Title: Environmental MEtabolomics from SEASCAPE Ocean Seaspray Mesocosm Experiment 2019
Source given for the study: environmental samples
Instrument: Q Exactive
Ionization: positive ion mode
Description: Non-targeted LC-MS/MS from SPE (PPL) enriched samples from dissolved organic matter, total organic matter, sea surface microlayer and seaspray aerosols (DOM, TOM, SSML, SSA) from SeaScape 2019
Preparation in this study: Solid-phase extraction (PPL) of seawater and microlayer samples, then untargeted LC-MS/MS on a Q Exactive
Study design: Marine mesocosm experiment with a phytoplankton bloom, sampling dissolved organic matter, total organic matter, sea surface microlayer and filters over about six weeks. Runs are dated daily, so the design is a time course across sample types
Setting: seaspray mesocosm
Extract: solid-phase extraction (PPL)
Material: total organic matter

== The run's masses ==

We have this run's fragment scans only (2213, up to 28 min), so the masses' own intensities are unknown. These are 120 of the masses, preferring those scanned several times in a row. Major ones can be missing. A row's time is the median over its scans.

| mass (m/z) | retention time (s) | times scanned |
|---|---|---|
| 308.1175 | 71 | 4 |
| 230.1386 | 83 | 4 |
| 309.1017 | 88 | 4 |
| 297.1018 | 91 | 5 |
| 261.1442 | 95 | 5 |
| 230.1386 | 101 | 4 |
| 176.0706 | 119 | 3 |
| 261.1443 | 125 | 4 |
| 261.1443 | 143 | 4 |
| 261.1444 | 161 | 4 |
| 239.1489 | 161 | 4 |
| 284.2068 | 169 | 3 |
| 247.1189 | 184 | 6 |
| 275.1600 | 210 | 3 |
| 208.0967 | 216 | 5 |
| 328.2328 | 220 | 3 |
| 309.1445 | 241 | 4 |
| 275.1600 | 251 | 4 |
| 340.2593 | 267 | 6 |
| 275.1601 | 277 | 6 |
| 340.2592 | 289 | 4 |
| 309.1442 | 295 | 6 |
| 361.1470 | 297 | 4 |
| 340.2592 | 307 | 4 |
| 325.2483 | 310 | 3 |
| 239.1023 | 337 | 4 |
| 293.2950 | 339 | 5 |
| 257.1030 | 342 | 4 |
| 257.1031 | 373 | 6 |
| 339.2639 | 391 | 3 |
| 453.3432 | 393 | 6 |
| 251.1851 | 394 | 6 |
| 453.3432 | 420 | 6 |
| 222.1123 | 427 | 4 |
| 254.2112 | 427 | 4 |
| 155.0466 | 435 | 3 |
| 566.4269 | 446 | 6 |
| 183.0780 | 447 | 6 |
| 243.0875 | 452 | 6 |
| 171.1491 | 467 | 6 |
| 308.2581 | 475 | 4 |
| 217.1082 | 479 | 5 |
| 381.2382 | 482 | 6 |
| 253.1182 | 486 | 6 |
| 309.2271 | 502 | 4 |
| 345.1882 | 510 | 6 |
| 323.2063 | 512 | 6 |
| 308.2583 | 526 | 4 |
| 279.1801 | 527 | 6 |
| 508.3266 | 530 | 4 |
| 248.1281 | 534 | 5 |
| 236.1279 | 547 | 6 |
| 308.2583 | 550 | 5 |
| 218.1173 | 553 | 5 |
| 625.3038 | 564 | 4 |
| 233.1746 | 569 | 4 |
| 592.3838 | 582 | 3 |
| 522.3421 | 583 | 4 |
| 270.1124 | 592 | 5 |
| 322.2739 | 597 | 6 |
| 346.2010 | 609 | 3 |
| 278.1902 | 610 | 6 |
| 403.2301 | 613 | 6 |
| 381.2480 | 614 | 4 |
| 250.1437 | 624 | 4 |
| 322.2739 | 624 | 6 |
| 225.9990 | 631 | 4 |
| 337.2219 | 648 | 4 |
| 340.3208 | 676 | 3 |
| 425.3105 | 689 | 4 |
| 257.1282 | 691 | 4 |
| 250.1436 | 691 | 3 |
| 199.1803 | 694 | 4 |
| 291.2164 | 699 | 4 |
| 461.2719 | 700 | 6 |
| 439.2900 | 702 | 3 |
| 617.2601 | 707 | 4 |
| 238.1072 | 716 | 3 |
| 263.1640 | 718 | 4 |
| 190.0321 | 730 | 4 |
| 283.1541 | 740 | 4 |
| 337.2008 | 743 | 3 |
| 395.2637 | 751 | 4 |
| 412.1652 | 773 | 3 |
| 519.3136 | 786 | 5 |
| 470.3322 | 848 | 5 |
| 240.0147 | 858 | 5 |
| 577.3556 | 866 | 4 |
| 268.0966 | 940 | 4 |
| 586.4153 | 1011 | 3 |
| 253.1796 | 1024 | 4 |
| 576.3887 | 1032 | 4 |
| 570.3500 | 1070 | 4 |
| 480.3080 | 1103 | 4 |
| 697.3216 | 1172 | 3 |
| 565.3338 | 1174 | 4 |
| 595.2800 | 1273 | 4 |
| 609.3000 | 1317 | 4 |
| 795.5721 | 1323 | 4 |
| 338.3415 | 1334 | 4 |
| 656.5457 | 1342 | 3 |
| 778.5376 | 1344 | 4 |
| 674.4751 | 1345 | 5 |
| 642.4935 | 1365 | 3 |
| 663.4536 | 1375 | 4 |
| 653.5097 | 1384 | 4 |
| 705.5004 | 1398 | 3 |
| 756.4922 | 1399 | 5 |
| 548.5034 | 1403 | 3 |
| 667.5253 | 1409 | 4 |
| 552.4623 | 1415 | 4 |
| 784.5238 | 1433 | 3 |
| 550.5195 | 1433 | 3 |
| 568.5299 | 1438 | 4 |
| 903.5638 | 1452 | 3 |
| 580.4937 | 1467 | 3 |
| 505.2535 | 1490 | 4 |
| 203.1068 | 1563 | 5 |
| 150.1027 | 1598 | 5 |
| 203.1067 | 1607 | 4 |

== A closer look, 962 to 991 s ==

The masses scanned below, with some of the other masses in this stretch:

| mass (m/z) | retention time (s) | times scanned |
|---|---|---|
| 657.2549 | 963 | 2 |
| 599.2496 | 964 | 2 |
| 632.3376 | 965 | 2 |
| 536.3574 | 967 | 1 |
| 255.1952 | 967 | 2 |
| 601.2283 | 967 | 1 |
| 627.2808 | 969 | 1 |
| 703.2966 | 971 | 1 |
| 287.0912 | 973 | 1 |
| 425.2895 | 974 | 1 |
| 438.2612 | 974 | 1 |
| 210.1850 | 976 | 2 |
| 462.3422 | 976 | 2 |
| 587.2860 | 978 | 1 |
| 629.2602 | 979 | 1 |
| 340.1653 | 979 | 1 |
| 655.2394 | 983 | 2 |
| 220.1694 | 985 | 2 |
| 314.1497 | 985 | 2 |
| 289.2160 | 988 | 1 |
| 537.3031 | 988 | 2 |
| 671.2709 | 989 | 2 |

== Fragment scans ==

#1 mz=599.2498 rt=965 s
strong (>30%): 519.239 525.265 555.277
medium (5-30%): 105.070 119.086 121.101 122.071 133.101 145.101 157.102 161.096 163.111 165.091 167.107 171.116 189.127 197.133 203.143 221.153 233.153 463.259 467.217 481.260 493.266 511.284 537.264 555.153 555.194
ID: Best ion formula, uncertain: C33H35N4O7+. A better scan would help confirm this.

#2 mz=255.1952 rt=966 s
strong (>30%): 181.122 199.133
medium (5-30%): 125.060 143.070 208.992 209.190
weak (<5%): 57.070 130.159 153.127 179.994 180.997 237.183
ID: Ion formula C15H27O3+; adduct and structure open.
Fragment ions: 209.190 C14H25O+ loss of CH2O2 | 199.133 C11H19O3+ loss of C4H8 | 181.122 C11H17O2+ loss of C4H10O | 153.127 C10H17O+ loss of C5H10O2 | 143.070 C7H11O3+ loss of C8H16 | 125.060 C7H9O2+ loss of C8H18O

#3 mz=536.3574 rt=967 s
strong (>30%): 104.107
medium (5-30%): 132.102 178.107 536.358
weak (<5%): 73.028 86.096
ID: Tentative formulas, best first: C30H50NO7+, score 0.88. If C30H50NO7+: assigned ions: 178.107 C7H16NO4+, 132.102 C6H14NO2+, 104.107 C5H14NO+, 86.096 C5H12N+. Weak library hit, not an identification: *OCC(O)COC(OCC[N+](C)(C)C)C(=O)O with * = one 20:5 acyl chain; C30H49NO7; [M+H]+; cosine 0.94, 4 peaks.

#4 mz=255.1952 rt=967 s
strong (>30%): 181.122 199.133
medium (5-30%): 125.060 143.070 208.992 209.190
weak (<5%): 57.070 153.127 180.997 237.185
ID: Ion formula C15H27O3+; adduct and structure open.
Fragment ions: 209.190 C14H25O+ loss of CH2O2 | 199.133 C11H19O3+ loss of C4H8 | 181.122 C11H17O2+ loss of C4H10O | 143.070 C7H11O3+ loss of C8H16 | 125.060 C7H9O2+ loss of C8H18O

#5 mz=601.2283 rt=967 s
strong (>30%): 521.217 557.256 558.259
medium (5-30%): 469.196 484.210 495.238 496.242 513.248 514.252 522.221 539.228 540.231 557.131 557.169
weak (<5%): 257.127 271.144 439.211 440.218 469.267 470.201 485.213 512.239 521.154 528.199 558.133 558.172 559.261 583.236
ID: Best ion formula, uncertain: C32H33N4O8+. A better scan would help confirm this. Some main peaks are unassigned, so the spectrum may be mixed.

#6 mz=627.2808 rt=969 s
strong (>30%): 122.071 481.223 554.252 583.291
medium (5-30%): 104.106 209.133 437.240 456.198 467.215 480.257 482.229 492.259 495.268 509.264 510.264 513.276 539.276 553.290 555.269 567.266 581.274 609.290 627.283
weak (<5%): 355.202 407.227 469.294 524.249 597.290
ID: Ion C35H39N4O7+, likely [M+H]+ of C35H38N4O7; structure open.
Fragment ions: 627.283 precursor | 583.291 C34H39N4O5+ loss of CO2 | 581.274 C34H37N4O5+ loss of CH2O2 | 554.252 C32H34N4O5+• | 513.276 C32H37N2O4+ loss of C3H2N2O3 | 510.264 C33H36NO4+ loss of C2H3N3O3 | 481.223 C29H29N4O3+ loss of C6H10O4 | 355.202 C21H27N2O3+ | 209.133 C16H17+ | 122.071 C6H8N3+ | 104.106 C5H14NO+

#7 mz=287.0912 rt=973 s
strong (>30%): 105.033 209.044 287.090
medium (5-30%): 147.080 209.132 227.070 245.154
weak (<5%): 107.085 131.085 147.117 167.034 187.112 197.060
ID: [M+H]+ of C16H14O5; best candidate, uncertain: methyl 2-(4-benzoyl-3-hydroxyphenoxy)acetate, COC(=O)COc1ccc(C(=O)c2ccccc2)c(O)c1. Class: Benzene and substituted derivatives.
Fragment ions: 287.090 precursor | 227.070 C14H11O3+ loss of C2H4O2 | 209.044 C10H9O5+ loss of C6H6 | 187.112 C13H15O+ loss of C3O4 | 147.080 C10H11O+ loss of C6H4O4 | 107.085 C8H11+ loss of C8H4O5 | 105.033 C7H5O+ loss of C9H10O4
Structure candidates for C16H14O5 [M+H]+, most likely first: methyl 2-(4-benzoyl-3-hydroxyphenoxy)acetate, COC(=O)COc1ccc(C(=O)c2ccccc2)c(O)c1, p=63% | not listed, p=37%

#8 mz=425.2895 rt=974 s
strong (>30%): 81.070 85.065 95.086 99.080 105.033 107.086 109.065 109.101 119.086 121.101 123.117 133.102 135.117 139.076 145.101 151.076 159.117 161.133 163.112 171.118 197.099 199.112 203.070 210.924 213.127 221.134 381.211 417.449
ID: Best ion formula, uncertain: C24H41O6+.
Fragment ions: 213.127 C15H17O+ | 203.070 C12H11O3+ | 199.112 C14H15O+ | 171.118 C13H15+ | 163.112 C11H15O+ | 161.133 C12H17+ | 159.117 C12H15+ | 151.076 C9H11O2+ | 145.101 C11H13+ | 139.076 C8H11O2+ | 135.117 C10H15+ | 133.102 C10H13+ | 123.117 C9H15+ | 121.101 C9H13+ | 119.086 C9H11+ | 109.101 C8H13+ | 109.065 C7H9O+ | 107.086 C8H11+ | 105.033 C7H5O+ | 99.080 C6H11O+ | 95.086 C7H11+ | 85.065 C5H9O+ | 81.070 C6H9+

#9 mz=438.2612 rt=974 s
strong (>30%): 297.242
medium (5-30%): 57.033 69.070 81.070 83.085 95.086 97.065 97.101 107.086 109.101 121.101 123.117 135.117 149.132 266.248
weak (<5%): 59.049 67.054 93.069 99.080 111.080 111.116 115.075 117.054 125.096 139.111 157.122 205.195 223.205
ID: Level 3: LPE 15:1 | C20H40NO7P | [M+H]+. The chain is known only by its carbons and double bonds.
Fragment ions: 297.242 C18H33O3+ loss of C2H8NO4P | 266.248 C17H32NO+ loss of C3H9O6P | 157.122 C9H17O2+ | 149.132 C11H17+ | 135.117 C10H15+ | 123.117 C9H15+ | 121.101 C9H13+ | 109.101 C8H13+ | 107.086 C8H11+ | 97.101 C7H13+ | 97.065 C6H9O+ | 95.086 C7H11+ | 83.085 C6H11+ | 81.070 C6H9+ | 69.070 C5H9+ | 57.033 C3H5O+

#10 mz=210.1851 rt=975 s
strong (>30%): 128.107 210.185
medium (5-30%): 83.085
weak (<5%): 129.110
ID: Ion C13H24NO+, likely [M+H]+ of C13H23NO; structure open.
Fragment ions: 210.185 precursor | 128.107 C7H14NO+ loss of C6H10 | 83.085 C6H11+ loss of C7H13NO
Structure candidates for C13H23NO [M+H]+, most likely first: N,N-dicyclohexylformamide, O=CN(C1CCCCC1)C1CCCCC1, p=40% | N-cyclohexylcyclohexanecarboxamide, O=C(NC1CCCCC1)C1CCCCC1, p=7% | not listed, p=53%

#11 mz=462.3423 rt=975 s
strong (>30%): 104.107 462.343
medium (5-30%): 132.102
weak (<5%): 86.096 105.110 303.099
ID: [M+H]+ of C24H47NO7; a weak lead is LDGCC 14:0, CCCCCCCCCCCCCC(=O)OCC(O)COC(OCC[N+](C)(C)C)C(=O)[O-] or something close to it.
Fragment ions: 462.343 precursor | 132.102 C6H14NO2+ | 104.107 C5H14NO+ | 86.096 C5H12N+

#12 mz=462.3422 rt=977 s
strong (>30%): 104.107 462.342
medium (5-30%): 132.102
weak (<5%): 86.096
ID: Ion formula C24H48NO7+; adduct and structure open.
Fragment ions: 462.342 precursor | 132.102 C6H14NO2+ | 104.107 C5H14NO+ | 86.096 C5H12N+

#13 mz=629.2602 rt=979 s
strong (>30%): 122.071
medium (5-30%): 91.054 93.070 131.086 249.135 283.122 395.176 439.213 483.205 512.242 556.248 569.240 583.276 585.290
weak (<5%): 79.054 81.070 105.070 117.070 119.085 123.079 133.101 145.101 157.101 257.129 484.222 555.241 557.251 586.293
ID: Ion C34H37N4O8+, likely [M+H]+ of C34H36N4O8; structure open. A better scan would help confirm this.
Fragment ions: 569.240 C32H33N4O6+ loss of C2H4O2 | 484.222 C29H30N3O4+ loss of C5H7NO4 | 395.176 C26H23N2O2+ | 283.122 C20H15N2+ | 249.135 C12H17N4O2+ | 131.086 C10H11+ | 122.071 C6H8N3+ | 119.085 C9H11+ | 117.070 C9H9+ | 105.070 C8H9+ | 93.070 C7H9+ | 91.054 C7H7+

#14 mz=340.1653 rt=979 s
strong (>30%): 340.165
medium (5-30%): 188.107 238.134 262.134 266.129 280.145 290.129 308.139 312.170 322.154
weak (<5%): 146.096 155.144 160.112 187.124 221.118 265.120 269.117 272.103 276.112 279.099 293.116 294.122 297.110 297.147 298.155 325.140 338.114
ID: Ion C19H22N3O3+, likely [M+H]+ of C19H21N3O3; structure open.
Fragment ions: 340.165 precursor | 322.154 C19H20N3O2+ loss of H2O | 312.170 C18H22N3O2+ loss of CO | 308.139 C18H18N3O2+ loss of CH4O | 298.155 C17H20N3O2+ loss of C2H2O | 293.116 C17H15N3O2+• | 290.129 C18H16N3O+ | 280.145 C17H18N3O+ loss of C2H4O2 | 276.112 C17H14N3O+ | 266.129 C16H16N3O+ loss of C3H6O2 | 262.134 C17H16N3+ loss of C2H6O3 | 238.134 C15H16N3+ loss of C4H6O3 | 188.107 C12H14NO+ loss of C7H8N2O2 | 160.112 C11H14N+ loss of C8H8N2O3 | 146.096 C10H12N+ loss of C9H10N2O3

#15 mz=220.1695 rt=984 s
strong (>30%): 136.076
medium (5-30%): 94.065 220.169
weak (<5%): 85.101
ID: Ion C14H22NO+, likely [M+H]+ of C14H21NO; structure open.
Fragment ions: 220.169 precursor | 136.076 C8H10NO+ loss of C6H12 | 94.065 C6H8N+ loss of C8H14O

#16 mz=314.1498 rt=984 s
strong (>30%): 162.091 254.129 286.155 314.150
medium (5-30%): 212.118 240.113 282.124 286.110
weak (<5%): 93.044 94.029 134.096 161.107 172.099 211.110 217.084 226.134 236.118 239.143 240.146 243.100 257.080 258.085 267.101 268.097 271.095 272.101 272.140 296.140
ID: Ion C17H20N3O3+, likely [M+H]+ of C17H19N3O3; structure open.
Fragment ions: 314.150 precursor | 286.155 C16H20N3O2+ loss of CO | 282.124 C16H16N3O2+ loss of CH4O | 272.140 C15H18N3O2+ loss of C2H2O | 268.097 C16H14NO3+ loss of CH6N2 | 254.129 C15H16N3O+ loss of C2H4O2 | 240.113 C14H14N3O+ loss of C3H6O2 | 226.134 C14H16N3+ loss of C3H4O3 | 217.084 C11H11N3O2+• | 212.118 C13H14N3+ loss of C4H6O3 | 162.091 C10H12NO+ loss of C7H8N2O2 | 161.107 C10H13N2+ loss of C7H7NO3 | 134.096 C9H12N+ loss of C8H8N2O3 | 93.044 C5H5N2+

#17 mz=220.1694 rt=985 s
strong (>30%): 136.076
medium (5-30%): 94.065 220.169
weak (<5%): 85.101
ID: Ion C14H22NO+, likely [M+H]+ of C14H21NO; structure open.
Fragment ions: 220.169 precursor | 136.076 C8H10NO+ loss of C6H12 | 94.065 C6H8N+ loss of C8H14O

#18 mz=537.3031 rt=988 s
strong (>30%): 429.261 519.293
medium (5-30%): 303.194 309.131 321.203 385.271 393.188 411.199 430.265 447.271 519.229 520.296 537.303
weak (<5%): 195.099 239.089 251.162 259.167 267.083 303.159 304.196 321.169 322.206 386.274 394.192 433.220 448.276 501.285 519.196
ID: Ion C27H46NaO9+, likely [M+Na]+ of C27H46O9; structure open.
Fragment ions: 537.303 precursor | 519.293 C27H44NaO8+ loss of H2O | 447.271 C24H40NaO6+ loss of C3H6O3 | 433.220 C22H34NaO7+ loss of C5H12O2 | 429.261 C24H38NaO5+ loss of C3H8O4 | 411.199 C19H32NaO8+ loss of C8H14O | 393.188 C19H30NaO7+ loss of C8H16O2 | 385.271 C23H38NaO3+ loss of C4H8O6 | 321.203 C17H30NaO4+ | 321.169 C18H25O5+ | 309.131 C14H22NaO6+ | 303.194 C19H27O3+ | 239.089 C10H16NaO5+

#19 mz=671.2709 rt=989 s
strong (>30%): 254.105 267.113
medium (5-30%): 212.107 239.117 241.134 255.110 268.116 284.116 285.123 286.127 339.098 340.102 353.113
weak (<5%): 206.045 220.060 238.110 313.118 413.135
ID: Best ion formula, uncertain: C36H39N4O9+.
Fragment ions: 353.113 C19H17N2O5+ | 339.098 C18H15N2O5+ | 285.123 C16H17N2O3+ | 284.116 C16H16N2O3+• | 267.113 C16H15N2O2+ | 254.105 C15H14N2O2+• | 241.134 C15H17N2O+ | 239.117 C15H15N2O+ | 212.107 C14H14NO+

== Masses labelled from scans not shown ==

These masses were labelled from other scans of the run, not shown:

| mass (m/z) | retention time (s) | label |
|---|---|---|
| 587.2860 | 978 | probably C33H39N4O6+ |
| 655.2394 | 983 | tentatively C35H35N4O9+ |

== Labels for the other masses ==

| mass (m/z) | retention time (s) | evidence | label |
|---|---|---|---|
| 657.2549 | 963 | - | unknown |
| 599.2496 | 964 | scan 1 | tentatively C33H35N4O7+ |
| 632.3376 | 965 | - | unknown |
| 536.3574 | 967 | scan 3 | unknown |
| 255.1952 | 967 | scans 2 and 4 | C15H27O3+ |
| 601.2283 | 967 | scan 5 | tentatively C32H33N4O8+ (the spectrum may be mixed) |
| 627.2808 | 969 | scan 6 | probably C35H38N4O7 [M+H]+ |
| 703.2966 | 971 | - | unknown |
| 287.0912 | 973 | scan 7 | tentatively methyl 2-(4-benzoyl-3-hydroxyphenoxy)acetate, C16H14O5 [M+H]+ |
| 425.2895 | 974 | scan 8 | tentatively C24H41O6+ |
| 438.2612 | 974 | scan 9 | LPE 15:1, C20H40NO7P [M+H]+ |
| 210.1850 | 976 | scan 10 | probably C13H23NO [M+H]+ |
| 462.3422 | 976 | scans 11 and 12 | tentatively LDGCC 14:0 or an isomer, C24H47NO7 [M+H]+ |
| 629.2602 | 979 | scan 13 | probably C34H36N4O8 [M+H]+ |
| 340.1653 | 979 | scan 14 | probably C19H21N3O3 [M+H]+ |
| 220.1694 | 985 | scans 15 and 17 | probably C14H21NO [M+H]+ |
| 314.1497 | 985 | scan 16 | probably C17H19N3O3 [M+H]+ |
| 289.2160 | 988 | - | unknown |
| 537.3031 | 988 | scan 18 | probably C27H46O9 [M+Na]+ |
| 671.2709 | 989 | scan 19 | tentatively C36H39N4O9+ |